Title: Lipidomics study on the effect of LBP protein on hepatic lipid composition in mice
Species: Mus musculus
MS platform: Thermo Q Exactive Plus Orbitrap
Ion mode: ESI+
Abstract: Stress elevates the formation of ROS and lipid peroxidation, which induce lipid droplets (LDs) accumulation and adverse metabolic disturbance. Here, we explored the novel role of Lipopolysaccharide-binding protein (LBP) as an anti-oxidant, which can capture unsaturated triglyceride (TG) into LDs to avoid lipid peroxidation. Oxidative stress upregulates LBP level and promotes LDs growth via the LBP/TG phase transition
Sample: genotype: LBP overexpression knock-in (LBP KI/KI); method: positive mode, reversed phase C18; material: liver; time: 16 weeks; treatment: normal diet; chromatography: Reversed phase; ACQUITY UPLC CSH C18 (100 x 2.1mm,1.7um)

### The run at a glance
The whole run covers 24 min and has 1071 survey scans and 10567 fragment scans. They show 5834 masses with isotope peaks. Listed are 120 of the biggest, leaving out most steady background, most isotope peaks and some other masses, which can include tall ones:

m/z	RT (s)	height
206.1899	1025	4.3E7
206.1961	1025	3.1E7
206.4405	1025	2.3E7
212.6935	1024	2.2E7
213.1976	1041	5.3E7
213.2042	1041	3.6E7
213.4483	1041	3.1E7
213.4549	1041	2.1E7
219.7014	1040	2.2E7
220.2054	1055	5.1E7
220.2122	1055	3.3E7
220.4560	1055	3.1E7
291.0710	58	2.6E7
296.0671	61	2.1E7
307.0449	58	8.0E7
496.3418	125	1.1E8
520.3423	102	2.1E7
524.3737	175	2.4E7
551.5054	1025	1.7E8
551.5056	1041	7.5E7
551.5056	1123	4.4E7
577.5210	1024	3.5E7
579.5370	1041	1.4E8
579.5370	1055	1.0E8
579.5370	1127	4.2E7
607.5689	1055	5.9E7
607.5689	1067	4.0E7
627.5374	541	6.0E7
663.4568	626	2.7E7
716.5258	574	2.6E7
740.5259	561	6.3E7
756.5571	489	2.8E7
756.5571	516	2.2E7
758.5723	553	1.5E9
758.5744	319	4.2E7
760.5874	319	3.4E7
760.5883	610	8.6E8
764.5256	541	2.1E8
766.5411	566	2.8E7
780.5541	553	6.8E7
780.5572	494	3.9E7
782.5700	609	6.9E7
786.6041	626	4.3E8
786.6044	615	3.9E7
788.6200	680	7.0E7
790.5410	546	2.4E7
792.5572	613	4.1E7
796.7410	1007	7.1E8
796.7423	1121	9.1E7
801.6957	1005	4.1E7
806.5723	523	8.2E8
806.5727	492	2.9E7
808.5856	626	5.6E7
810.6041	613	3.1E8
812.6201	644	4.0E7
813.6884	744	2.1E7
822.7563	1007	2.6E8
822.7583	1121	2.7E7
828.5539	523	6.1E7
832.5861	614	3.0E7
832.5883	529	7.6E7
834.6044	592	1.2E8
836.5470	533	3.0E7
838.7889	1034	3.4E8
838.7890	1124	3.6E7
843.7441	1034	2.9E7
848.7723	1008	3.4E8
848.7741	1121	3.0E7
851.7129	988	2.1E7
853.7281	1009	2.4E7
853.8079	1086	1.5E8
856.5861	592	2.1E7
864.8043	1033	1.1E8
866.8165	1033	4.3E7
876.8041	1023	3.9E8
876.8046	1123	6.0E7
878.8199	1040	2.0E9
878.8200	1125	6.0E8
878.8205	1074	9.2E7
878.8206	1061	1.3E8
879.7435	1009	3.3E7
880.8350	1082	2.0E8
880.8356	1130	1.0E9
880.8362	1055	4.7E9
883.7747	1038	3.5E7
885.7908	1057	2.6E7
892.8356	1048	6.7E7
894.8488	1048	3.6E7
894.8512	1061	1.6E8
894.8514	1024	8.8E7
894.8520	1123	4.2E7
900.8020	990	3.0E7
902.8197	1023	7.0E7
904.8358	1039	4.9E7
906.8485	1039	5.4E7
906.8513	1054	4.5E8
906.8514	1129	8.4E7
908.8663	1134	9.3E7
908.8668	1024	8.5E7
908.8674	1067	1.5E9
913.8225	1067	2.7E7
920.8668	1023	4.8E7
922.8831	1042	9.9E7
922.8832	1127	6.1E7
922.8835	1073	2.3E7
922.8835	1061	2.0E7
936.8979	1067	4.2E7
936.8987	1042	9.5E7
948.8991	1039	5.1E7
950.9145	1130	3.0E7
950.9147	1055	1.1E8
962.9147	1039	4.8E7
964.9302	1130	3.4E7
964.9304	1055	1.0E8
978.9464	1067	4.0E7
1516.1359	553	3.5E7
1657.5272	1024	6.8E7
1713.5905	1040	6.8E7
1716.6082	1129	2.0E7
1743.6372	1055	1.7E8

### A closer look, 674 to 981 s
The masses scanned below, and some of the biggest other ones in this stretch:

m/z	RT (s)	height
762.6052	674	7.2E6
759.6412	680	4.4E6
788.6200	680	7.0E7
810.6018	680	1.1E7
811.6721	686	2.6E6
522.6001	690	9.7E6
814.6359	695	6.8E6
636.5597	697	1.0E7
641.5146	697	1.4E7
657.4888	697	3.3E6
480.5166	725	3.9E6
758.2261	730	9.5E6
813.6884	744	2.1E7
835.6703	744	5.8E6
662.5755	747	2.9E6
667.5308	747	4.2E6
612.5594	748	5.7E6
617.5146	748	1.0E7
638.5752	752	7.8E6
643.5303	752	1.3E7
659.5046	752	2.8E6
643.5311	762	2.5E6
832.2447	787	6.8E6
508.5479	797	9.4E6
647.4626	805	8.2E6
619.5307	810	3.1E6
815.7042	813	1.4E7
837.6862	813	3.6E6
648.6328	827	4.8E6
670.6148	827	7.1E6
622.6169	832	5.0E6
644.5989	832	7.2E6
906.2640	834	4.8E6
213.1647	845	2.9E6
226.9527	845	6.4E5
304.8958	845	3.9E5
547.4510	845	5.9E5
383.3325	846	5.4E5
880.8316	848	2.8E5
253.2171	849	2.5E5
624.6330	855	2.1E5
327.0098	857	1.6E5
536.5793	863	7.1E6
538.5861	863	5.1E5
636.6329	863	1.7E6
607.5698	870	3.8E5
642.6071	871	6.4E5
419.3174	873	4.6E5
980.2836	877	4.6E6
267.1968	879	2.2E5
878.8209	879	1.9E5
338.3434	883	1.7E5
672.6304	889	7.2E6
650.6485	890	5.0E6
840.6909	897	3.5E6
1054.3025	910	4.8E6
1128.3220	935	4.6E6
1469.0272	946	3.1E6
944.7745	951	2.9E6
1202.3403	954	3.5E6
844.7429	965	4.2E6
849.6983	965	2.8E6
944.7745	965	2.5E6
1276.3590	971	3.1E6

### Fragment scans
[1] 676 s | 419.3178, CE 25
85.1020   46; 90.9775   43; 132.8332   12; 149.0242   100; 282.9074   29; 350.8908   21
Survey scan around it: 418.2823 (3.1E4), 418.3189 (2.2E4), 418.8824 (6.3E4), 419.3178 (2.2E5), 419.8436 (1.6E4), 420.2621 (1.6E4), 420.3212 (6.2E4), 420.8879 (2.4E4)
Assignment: Likely Diisononyl phthalate, CC(C)CCCCCCOC(=O)c1ccccc1C(=O)OCCCCCCC(C)C or a close isomer (C26H42O4, [M+H]+). Class: Benzene and substituted derivatives.
Assigned peaks:
  m/z 85.1020 C6H13+
  m/z 149.0242 C8H5O3+
Candidates for C26H42O4 [M+H]+, with the chance of each:
  0.31 Diisononyl phthalate, CC(C)CCCCCCOC(=O)c1ccccc1C(=O)OCCCCCCC(C)C
  0.04 Bis(3,5,5-trimethylhexyl) phthalate, CC(CCOC(=O)c1ccccc1C(=O)OCCC(C)CC(C)(C)C)CC(C)(C)C
  0.65 not listed

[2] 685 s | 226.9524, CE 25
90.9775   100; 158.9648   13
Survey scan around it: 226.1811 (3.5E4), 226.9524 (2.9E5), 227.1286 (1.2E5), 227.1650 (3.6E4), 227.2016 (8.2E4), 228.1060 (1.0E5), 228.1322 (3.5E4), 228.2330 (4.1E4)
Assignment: Likely salt cluster ion.

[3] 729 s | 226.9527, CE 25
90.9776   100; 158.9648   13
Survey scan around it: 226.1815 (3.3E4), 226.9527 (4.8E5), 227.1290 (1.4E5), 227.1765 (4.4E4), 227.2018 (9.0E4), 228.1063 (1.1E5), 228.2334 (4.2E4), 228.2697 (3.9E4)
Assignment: Likely salt cluster ion.

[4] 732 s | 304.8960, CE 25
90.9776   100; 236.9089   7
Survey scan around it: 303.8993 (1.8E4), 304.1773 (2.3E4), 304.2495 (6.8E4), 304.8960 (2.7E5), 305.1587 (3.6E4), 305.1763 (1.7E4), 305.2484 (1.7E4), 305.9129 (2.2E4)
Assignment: Likely inorganic or metal-containing ion. This scan alone may not settle the call.

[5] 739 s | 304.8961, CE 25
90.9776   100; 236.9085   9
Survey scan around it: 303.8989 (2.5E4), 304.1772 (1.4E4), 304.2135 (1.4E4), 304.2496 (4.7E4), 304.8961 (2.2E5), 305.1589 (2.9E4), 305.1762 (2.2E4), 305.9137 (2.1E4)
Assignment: Likely inorganic or metal-containing ion. This scan alone may not settle the call.

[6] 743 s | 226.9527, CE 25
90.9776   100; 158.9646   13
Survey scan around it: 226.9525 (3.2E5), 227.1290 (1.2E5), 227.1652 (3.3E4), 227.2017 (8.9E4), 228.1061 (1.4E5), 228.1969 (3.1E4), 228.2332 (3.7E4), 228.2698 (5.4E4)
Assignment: Likely salt cluster ion.

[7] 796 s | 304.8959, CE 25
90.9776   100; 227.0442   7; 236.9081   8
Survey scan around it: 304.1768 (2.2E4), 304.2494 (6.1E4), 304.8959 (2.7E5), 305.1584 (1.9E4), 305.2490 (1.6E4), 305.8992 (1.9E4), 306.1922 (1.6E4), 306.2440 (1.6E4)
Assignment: Likely inorganic or metal-containing ion. This scan alone may not settle the call.

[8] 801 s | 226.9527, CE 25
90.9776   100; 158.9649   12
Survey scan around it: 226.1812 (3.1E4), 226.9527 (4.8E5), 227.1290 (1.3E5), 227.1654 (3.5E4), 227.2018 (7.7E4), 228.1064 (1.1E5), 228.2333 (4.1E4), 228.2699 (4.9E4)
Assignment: Likely salt cluster ion.

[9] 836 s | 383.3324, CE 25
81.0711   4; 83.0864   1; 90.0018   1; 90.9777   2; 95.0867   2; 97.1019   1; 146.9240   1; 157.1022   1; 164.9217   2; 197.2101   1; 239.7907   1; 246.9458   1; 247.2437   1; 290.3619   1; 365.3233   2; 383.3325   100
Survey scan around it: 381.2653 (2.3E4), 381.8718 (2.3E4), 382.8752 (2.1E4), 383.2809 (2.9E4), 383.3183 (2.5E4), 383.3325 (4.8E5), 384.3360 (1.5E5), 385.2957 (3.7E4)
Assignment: Composition C27H43O+; not identified further. Class: Steroids and steroid derivatives.
Assigned peaks:
  m/z 81.0711 C6H9+
  m/z 83.0864 C6H11+
  m/z 95.0867 C7H11+
  m/z 97.1019 C7H13+
  m/z 157.1022 C12H13+
  m/z 247.2437 C18H31+
  m/z 365.3233 C27H41+ (loss of H2O)
  m/z 383.3325 C27H43O+ (precursor)
Candidates, with the chance of each:
  0.21 3,5-cholestadien-7-one, CC(C)CCCC(C)C1CCC2C3C(=O)C=C4C=CCCC4(C)C3CCC12C as [M+H]+
  0.12 CC(C)CCCC(C)C1CCC2C3=CC=C4CC(=O)CCC4(C)C3CCC21C as [M+H]+
  0.06 7-Oxocholesterol, CC(C)CCCC(C)C1CCC2C3C(=O)C=C4CC(O)CCC4(C)C3CCC12C as [M+H-H2O]+
  0.05 CC(C)CCCC(C)C1CCC2C3C(C=O)=C4C=CCCC4(C)C3CCC12C as [M+H]+
  0.03 CC(C)CCCC(C)C1CCC2C3CC(=O)C4=CC=CCC4(C)C3CCC12C as [M+H]+
  0.53 not listed

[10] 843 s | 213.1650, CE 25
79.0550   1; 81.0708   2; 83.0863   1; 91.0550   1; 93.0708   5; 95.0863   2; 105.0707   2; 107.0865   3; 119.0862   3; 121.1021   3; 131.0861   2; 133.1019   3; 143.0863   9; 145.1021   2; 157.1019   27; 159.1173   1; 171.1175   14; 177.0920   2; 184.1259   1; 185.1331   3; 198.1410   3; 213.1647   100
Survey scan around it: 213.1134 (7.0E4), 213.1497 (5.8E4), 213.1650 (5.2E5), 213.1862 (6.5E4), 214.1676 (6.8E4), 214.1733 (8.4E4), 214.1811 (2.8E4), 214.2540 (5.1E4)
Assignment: Composition C16H21+; not identified further.
Assigned peaks:
  m/z 79.0550 C6H7+
  m/z 81.0708 C6H9+
  m/z 83.0863 C6H11+
  m/z 91.0550 C7H7+
  m/z 93.0708 C7H9+
  m/z 95.0863 C7H11+
  m/z 105.0707 C8H9+
  m/z 107.0865 C8H11+
  m/z 119.0862 C9H11+ (loss of C7H10)
  m/z 121.1021 C9H13+ (loss of C7H8)
  m/z 131.0861 C10H11+ (loss of C6H10)
  m/z 133.1019 C10H13+ (loss of C6H8)
  m/z 143.0863 C11H11+ (loss of C5H10)
  m/z 145.1021 C11H13+ (loss of C5H8)
  m/z 157.1019 C12H13+ (loss of C4H8)
  m/z 159.1173 C12H15+ (loss of C4H6)
  m/z 171.1175 C13H15+ (loss of C3H6)
  m/z 185.1331 C14H17+ (loss of C2H4)
  m/z 213.1647 C16H21+ (precursor)

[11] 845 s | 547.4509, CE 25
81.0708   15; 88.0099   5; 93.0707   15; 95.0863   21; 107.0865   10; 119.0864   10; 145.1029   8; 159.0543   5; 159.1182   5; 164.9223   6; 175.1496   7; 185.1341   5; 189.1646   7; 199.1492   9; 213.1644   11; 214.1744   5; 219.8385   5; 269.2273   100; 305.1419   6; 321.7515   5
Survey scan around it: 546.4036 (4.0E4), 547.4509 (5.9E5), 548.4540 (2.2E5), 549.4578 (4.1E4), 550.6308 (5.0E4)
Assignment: Tentatively VAE 16:0, CCCCCCCCCCCCCCCC(=O)OCC=C(C)C=CC=C(C)C=CC1=C(C)CCCC1(C)C or a related isomer (C36H60O2, [M+Na]+).
Assigned peaks:
  m/z 81.0708 C6H9+
  m/z 93.0707 C7H9+
  m/z 95.0863 C7H11+
  m/z 107.0865 C8H11+
  m/z 119.0864 C9H11+
  m/z 145.1029 C11H13+
  m/z 159.1182 C12H15+
  m/z 175.1496 C13H19+
  m/z 185.1341 C14H17+
  m/z 189.1646 C14H21+
  m/z 199.1492 C15H19+

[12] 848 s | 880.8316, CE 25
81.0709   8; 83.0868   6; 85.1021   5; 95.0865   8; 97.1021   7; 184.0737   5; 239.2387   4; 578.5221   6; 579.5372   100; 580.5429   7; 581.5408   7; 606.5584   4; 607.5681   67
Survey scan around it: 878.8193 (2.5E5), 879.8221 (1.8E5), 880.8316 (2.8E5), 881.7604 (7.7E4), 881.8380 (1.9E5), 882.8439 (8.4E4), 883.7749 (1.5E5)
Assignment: Composition C55H110NO6+; not identified further.

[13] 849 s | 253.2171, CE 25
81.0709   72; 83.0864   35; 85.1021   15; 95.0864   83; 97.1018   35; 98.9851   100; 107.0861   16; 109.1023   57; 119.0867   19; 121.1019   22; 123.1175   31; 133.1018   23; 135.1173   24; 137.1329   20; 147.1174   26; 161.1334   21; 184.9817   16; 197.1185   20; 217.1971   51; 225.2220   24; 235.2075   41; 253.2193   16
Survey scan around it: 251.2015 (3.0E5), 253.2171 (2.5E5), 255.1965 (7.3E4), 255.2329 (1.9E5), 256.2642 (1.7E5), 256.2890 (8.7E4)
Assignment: Composition C16H29O2+; not identified further.
Assigned peaks:
  m/z 81.0709 C6H9+
  m/z 83.0864 C6H11+
  m/z 85.1021 C6H13+
  m/z 95.0864 C7H11+
  m/z 97.1018 C7H13+
  m/z 107.0861 C8H11+
  m/z 109.1023 C8H13+
  m/z 119.0867 C9H11+
  m/z 121.1019 C9H13+
  m/z 123.1175 C9H15+
  m/z 133.1018 C10H13+
  m/z 135.1173 C10H15+
  m/z 137.1329 C10H17+
  m/z 217.1971 C16H25+ (loss of 2 H2O)
  m/z 235.2075 C16H27O+ (loss of H2O)
  m/z 253.2193 C16H29O2+ (precursor)

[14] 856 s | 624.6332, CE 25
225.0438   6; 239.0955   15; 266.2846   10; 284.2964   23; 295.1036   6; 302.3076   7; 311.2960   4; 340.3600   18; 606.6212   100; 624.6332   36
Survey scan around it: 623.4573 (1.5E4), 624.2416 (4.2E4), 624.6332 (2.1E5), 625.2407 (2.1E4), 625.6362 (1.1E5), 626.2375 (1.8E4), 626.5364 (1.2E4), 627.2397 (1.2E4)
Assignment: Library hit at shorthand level: Cer 40:0;O2 | C40H81NO3 | [M+H]+. Belongs to ceramide.
Assigned peaks:
  m/z 284.2964 C18H38NO+
  m/z 302.3076 C18H40NO2+
  m/z 340.3600 C22H46NO+
  m/z 606.6212 C40H80NO2+ (loss of H2O)
  m/z 624.6332 C40H82NO3+ (precursor)

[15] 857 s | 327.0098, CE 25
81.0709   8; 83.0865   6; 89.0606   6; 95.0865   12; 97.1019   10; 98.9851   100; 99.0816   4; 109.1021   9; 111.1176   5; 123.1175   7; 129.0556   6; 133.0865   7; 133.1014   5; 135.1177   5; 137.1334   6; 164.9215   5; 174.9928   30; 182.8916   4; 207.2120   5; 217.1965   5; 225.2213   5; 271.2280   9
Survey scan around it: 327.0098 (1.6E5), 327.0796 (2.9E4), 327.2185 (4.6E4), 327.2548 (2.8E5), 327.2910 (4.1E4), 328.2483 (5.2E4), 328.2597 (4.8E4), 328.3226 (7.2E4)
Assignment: Composition C9H19Cl3O4P+; not identified further. The spectrum may be mixed.

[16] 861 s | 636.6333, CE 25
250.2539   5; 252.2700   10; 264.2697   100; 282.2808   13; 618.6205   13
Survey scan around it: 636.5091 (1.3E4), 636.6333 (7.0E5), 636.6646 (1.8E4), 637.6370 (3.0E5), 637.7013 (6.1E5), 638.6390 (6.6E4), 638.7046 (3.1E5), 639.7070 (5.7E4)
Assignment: Fragments are those of a ceramide. Mass fits Cer 18:1;O2/23:0, C41H81NO3, as [M+H]+.
Assigned peaks:
  m/z 252.2700 C17H34N+
  m/z 282.2808 C18H36NO+

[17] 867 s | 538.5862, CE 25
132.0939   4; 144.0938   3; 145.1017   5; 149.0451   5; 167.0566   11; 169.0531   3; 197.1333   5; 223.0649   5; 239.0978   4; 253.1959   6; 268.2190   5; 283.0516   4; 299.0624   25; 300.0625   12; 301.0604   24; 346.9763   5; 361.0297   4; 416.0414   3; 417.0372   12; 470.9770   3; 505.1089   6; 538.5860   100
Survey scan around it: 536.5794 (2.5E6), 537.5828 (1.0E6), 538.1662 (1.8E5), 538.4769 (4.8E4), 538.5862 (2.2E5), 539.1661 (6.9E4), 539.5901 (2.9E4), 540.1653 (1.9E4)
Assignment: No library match. No formula scored well. The spectrum may be mixed.

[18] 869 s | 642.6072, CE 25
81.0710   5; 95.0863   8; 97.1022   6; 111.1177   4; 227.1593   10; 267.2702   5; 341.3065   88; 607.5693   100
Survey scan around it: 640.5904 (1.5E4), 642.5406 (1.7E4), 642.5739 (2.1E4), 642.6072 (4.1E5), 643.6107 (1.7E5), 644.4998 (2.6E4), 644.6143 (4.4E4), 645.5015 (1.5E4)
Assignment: DG 18:0_18:0, C39H76O5, [M+NH4]+; diacylglycerol by its class-specific fragments.
Assigned peaks:
  m/z 81.0710 C6H9+
  m/z 95.0863 C7H11+
  m/z 97.1022 C7H13+
  m/z 111.1177 C8H15+
  m/z 267.2702 C18H35O+
  m/z 607.5693 C39H75O4+ (loss of H2O + NH3)

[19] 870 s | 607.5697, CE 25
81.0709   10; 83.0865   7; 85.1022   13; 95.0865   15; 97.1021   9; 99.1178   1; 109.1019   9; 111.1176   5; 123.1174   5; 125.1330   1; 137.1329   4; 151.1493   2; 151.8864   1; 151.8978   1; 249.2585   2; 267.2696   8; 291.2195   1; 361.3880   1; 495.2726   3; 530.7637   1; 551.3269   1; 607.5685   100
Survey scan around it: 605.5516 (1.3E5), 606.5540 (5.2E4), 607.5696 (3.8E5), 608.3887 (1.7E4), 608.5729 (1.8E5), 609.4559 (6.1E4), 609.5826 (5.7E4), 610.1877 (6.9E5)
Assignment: Comes out with scan 18, and together they fit one molecule, C39H76O5, as [M+NH4]+ there and [M+H-H2O]+ here. The ion is then C39H75O4+.
Assigned peaks:
  m/z 81.0709 C6H9+
  m/z 83.0865 C6H11+
  m/z 85.1022 C6H13+
  m/z 95.0865 C7H11+
  m/z 97.1021 C7H13+
  m/z 99.1178 C7H15+
  m/z 109.1019 C8H13+
  m/z 111.1176 C8H15+
  m/z 123.1174 C9H15+
  m/z 125.1330 C9H17+
  m/z 137.1329 C10H17+
  m/z 151.1493 C11H19+
  m/z 267.2696 C18H35O+
  m/z 607.5685 C39H75O4+ (precursor)

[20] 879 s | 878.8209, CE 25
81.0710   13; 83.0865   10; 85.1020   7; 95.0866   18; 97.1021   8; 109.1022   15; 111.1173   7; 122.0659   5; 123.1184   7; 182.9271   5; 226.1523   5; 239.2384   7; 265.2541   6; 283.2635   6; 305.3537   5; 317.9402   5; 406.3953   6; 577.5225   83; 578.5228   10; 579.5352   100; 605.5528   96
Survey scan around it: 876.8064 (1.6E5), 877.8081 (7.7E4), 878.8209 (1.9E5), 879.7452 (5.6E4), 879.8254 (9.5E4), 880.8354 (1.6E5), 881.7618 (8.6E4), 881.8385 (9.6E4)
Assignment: Composition C55H108NO6+; not identified further.

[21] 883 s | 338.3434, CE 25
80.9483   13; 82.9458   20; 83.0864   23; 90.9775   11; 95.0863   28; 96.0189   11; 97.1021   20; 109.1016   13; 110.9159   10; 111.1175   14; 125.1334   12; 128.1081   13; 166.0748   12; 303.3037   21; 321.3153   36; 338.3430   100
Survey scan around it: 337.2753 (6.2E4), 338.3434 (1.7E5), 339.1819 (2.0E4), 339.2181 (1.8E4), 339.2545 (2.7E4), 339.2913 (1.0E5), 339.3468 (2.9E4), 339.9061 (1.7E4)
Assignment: Composition C22H44NO+; not identified further.

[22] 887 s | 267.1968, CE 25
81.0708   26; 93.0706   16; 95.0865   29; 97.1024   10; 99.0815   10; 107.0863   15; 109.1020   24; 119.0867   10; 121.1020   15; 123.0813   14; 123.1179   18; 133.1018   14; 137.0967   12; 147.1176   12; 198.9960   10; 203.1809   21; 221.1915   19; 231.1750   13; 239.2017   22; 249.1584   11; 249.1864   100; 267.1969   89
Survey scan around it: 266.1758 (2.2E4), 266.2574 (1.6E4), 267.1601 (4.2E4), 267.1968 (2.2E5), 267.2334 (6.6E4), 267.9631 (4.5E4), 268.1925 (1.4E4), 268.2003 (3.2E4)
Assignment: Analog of 1-methyl-4-(6-methylhept-5-en-2-yl)-2,3-dioxabicyclo[2.2.2]oct-5-ene (CC(C)=CCCC(C)C12C=CC(C)(CC1)OO2); mass difference +30.0106, +CH2O. Likely C16H26O3, observed as [M+H]+. Treat the relationship as a lead only.
Assigned peaks:
  m/z 81.0708 C6H9+
  m/z 93.0706 C7H9+
  m/z 95.0865 C7H11+
  m/z 97.1024 C7H13+
  m/z 99.0815 C6H11O+
  m/z 107.0863 C8H11+
  m/z 109.1020 C8H13+
  m/z 119.0867 C9H11+
  m/z 121.1020 C9H13+
  m/z 123.0813 C8H11O+
  m/z 123.1179 C9H15+
  m/z 133.1018 C10H13+
  m/z 137.0967 C9H13O+
  m/z 147.1176 C11H15+
  m/z 203.1809 C15H23+ (loss of CH2O2 + H2O)
  m/z 221.1915 C15H25O+ (loss of CH2O2)
  m/z 249.1864 C16H25O2+ (loss of H2O)
  m/z 267.1969 C16H27O3+ (precursor)

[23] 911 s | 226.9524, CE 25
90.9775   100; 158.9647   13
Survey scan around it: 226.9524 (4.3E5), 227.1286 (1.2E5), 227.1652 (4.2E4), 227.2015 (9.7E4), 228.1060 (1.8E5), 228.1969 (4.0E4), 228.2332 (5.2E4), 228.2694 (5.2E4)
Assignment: Likely salt cluster ion.

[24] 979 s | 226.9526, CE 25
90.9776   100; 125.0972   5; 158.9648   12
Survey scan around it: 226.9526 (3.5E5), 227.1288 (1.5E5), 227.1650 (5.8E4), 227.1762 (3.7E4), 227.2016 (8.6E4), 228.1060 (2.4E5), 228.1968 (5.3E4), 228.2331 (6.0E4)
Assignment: Likely salt cluster ion.

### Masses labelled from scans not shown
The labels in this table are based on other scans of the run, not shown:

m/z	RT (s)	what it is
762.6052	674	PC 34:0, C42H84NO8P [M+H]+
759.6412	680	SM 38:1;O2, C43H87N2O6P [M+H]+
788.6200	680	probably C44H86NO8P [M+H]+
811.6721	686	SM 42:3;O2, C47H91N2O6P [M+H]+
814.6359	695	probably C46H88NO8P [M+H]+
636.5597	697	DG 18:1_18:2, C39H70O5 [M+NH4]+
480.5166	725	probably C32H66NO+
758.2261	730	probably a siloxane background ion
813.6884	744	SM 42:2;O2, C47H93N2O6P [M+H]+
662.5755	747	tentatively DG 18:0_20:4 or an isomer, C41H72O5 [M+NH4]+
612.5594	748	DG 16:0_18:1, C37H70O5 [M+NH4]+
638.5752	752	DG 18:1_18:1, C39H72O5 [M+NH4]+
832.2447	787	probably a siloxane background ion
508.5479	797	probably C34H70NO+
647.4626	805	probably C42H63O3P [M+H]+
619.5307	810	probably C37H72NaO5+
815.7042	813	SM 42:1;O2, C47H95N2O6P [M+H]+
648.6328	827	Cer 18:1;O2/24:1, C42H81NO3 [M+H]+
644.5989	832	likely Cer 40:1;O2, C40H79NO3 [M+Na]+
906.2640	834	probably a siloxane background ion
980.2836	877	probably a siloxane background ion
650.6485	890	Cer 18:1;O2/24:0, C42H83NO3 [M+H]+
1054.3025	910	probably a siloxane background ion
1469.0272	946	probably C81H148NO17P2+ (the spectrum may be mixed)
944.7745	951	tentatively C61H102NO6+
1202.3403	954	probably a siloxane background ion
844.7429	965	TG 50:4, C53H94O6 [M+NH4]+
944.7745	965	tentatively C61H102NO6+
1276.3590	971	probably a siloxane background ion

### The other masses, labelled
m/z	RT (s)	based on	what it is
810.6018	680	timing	probably [M+Na]+ of the molecule that gives 788.6200 (C44H86NO8P)
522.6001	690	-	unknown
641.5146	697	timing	probably [M+Na]+ of the molecule that gives 636.5597 (DG 18:1_18:2)
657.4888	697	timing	probably [M+K]+ of the molecule that gives 636.5597 (DG 18:1_18:2)
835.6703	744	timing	probably [M+Na]+ of the molecule that gives 813.6884 (SM 42:2;O2)
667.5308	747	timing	probably [M+Na]+ of the molecule that gives 662.5755 (tentatively DG 18:0_20:4 or an isomer)
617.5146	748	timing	probably [M+Na]+ of the molecule that gives 612.5594 (DG 16:0_18:1)
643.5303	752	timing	probably [M+Na]+ of the molecule that gives 638.5752 (DG 18:1_18:1)
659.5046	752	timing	probably [M+K]+ of the molecule that gives 638.5752 (DG 18:1_18:1)
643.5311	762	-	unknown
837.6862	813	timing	probably [M+Na]+ of the molecule that gives 815.7042 (SM 42:1;O2)
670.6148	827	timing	probably [M+Na]+ of the molecule that gives 648.6328 (Cer 18:1;O2/24:1)
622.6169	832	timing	probably [M+H]+ of the molecule that gives 644.5989 (likely Cer 40:1;O2)
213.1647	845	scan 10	C16H21+
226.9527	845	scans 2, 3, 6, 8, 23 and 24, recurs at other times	probably a salt cluster ion (perhaps background, or a peak's tail)
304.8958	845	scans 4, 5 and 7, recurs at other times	probably an inorganic or metal-containing ion (perhaps background, or a peak's tail)
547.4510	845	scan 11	tentatively VAE 16:0 or an isomer, C36H60O2 [M+Na]+
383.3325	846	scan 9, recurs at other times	C27H43O+ (perhaps background, or a peak's tail)
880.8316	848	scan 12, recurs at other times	probably C55H110NO6+ (perhaps background, or a peak's tail)
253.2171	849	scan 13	C16H29O2+
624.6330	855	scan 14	putatively Cer 40:0;O2, C40H81NO3 [M+H]+
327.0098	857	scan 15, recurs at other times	probably C9H19Cl3O4P+ (the spectrum may be mixed) (perhaps background, or a peak's tail)
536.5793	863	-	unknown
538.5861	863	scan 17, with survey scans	probably an isotope peak of 536.5793
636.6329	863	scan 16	Cer 18:1;O2/23:0, C41H81NO3 [M+H]+
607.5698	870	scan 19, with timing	probably [M+H-H2O]+ of the molecule that gives 642.6071 (DG 18:0_18:0)
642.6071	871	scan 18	DG 18:0_18:0, C39H76O5 [M+NH4]+
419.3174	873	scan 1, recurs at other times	likely Diisononyl phthalate or an isomer, C26H42O4 [M+H]+, usually a lab contaminant (perhaps background, or a peak's tail)
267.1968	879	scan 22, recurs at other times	probably C16H26O3 [M+H]+ (perhaps background, or a peak's tail)
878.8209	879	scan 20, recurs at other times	probably C55H108NO6+ (perhaps background, or a peak's tail)
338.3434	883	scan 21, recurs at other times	probably C22H44NO+ (perhaps background, or a peak's tail)
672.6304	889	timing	probably [M+Na]+ of the molecule that gives 650.6485 (Cer 18:1;O2/24:0)
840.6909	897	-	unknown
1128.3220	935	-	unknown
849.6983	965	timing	probably [M+Na]+ of the molecule that gives 844.7429 (TG 50:4)

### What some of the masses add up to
- At 680 s, 2 masses probably come from one molecule, C44H86NO8P: 788.6200 [M+H]+ and 810.6018 [M+Na]+.
- At 697 s, 3 masses probably come from one molecule, DG 18:1_18:2 (C39H70O5): 636.5597 [M+NH4]+, 641.5146 [M+Na]+ and 657.4888 [M+K]+.
- At 744 s, 2 masses probably come from one molecule, SM 42:2;O2 (C47H93N2O6P): 813.6884 [M+H]+ and 835.6703 [M+Na]+.
- At 747 s, 2 masses probably come from one molecule, tentatively DG 18:0_20:4 or an isomer (C41H72O5): 662.5755 [M+NH4]+ and 667.5308 [M+Na]+.
- At 748 s, 2 masses probably come from one molecule, DG 16:0_18:1 (C37H70O5): 612.5594 [M+NH4]+ and 617.5146 [M+Na]+.
- At 752 s, 3 masses probably come from one molecule, DG 18:1_18:1 (C39H72O5): 638.5752 [M+NH4]+, 643.5303 [M+Na]+ and 659.5046 [M+K]+.
- At 813 s, 2 masses probably come from one molecule, SM 42:1;O2 (C47H95N2O6P): 815.7042 [M+H]+ and 837.6862 [M+Na]+.
- At 827 s, 2 masses probably come from one molecule, Cer 18:1;O2/24:1 (C42H81NO3): 648.6328 [M+H]+ and 670.6148 [M+Na]+.
- At 832 s, 2 masses probably come from one molecule, likely Cer 40:1;O2 (C40H79NO3): 644.5989 [M+Na]+ and 622.6169 [M+H]+.
- At 871 s, 2 masses probably come from one molecule, DG 18:0_18:0 (C39H76O5): 642.6071 [M+NH4]+ and 607.5698 [M+H-H2O]+.
- At 890 s, 2 masses probably come from one molecule, Cer 18:1;O2/24:0 (C42H83NO3): 650.6485 [M+H]+ and 672.6304 [M+Na]+.
- At 965 s, 2 masses probably come from one molecule, TG 50:4 (C53H94O6): 844.7429 [M+NH4]+ and 849.6983 [M+Na]+.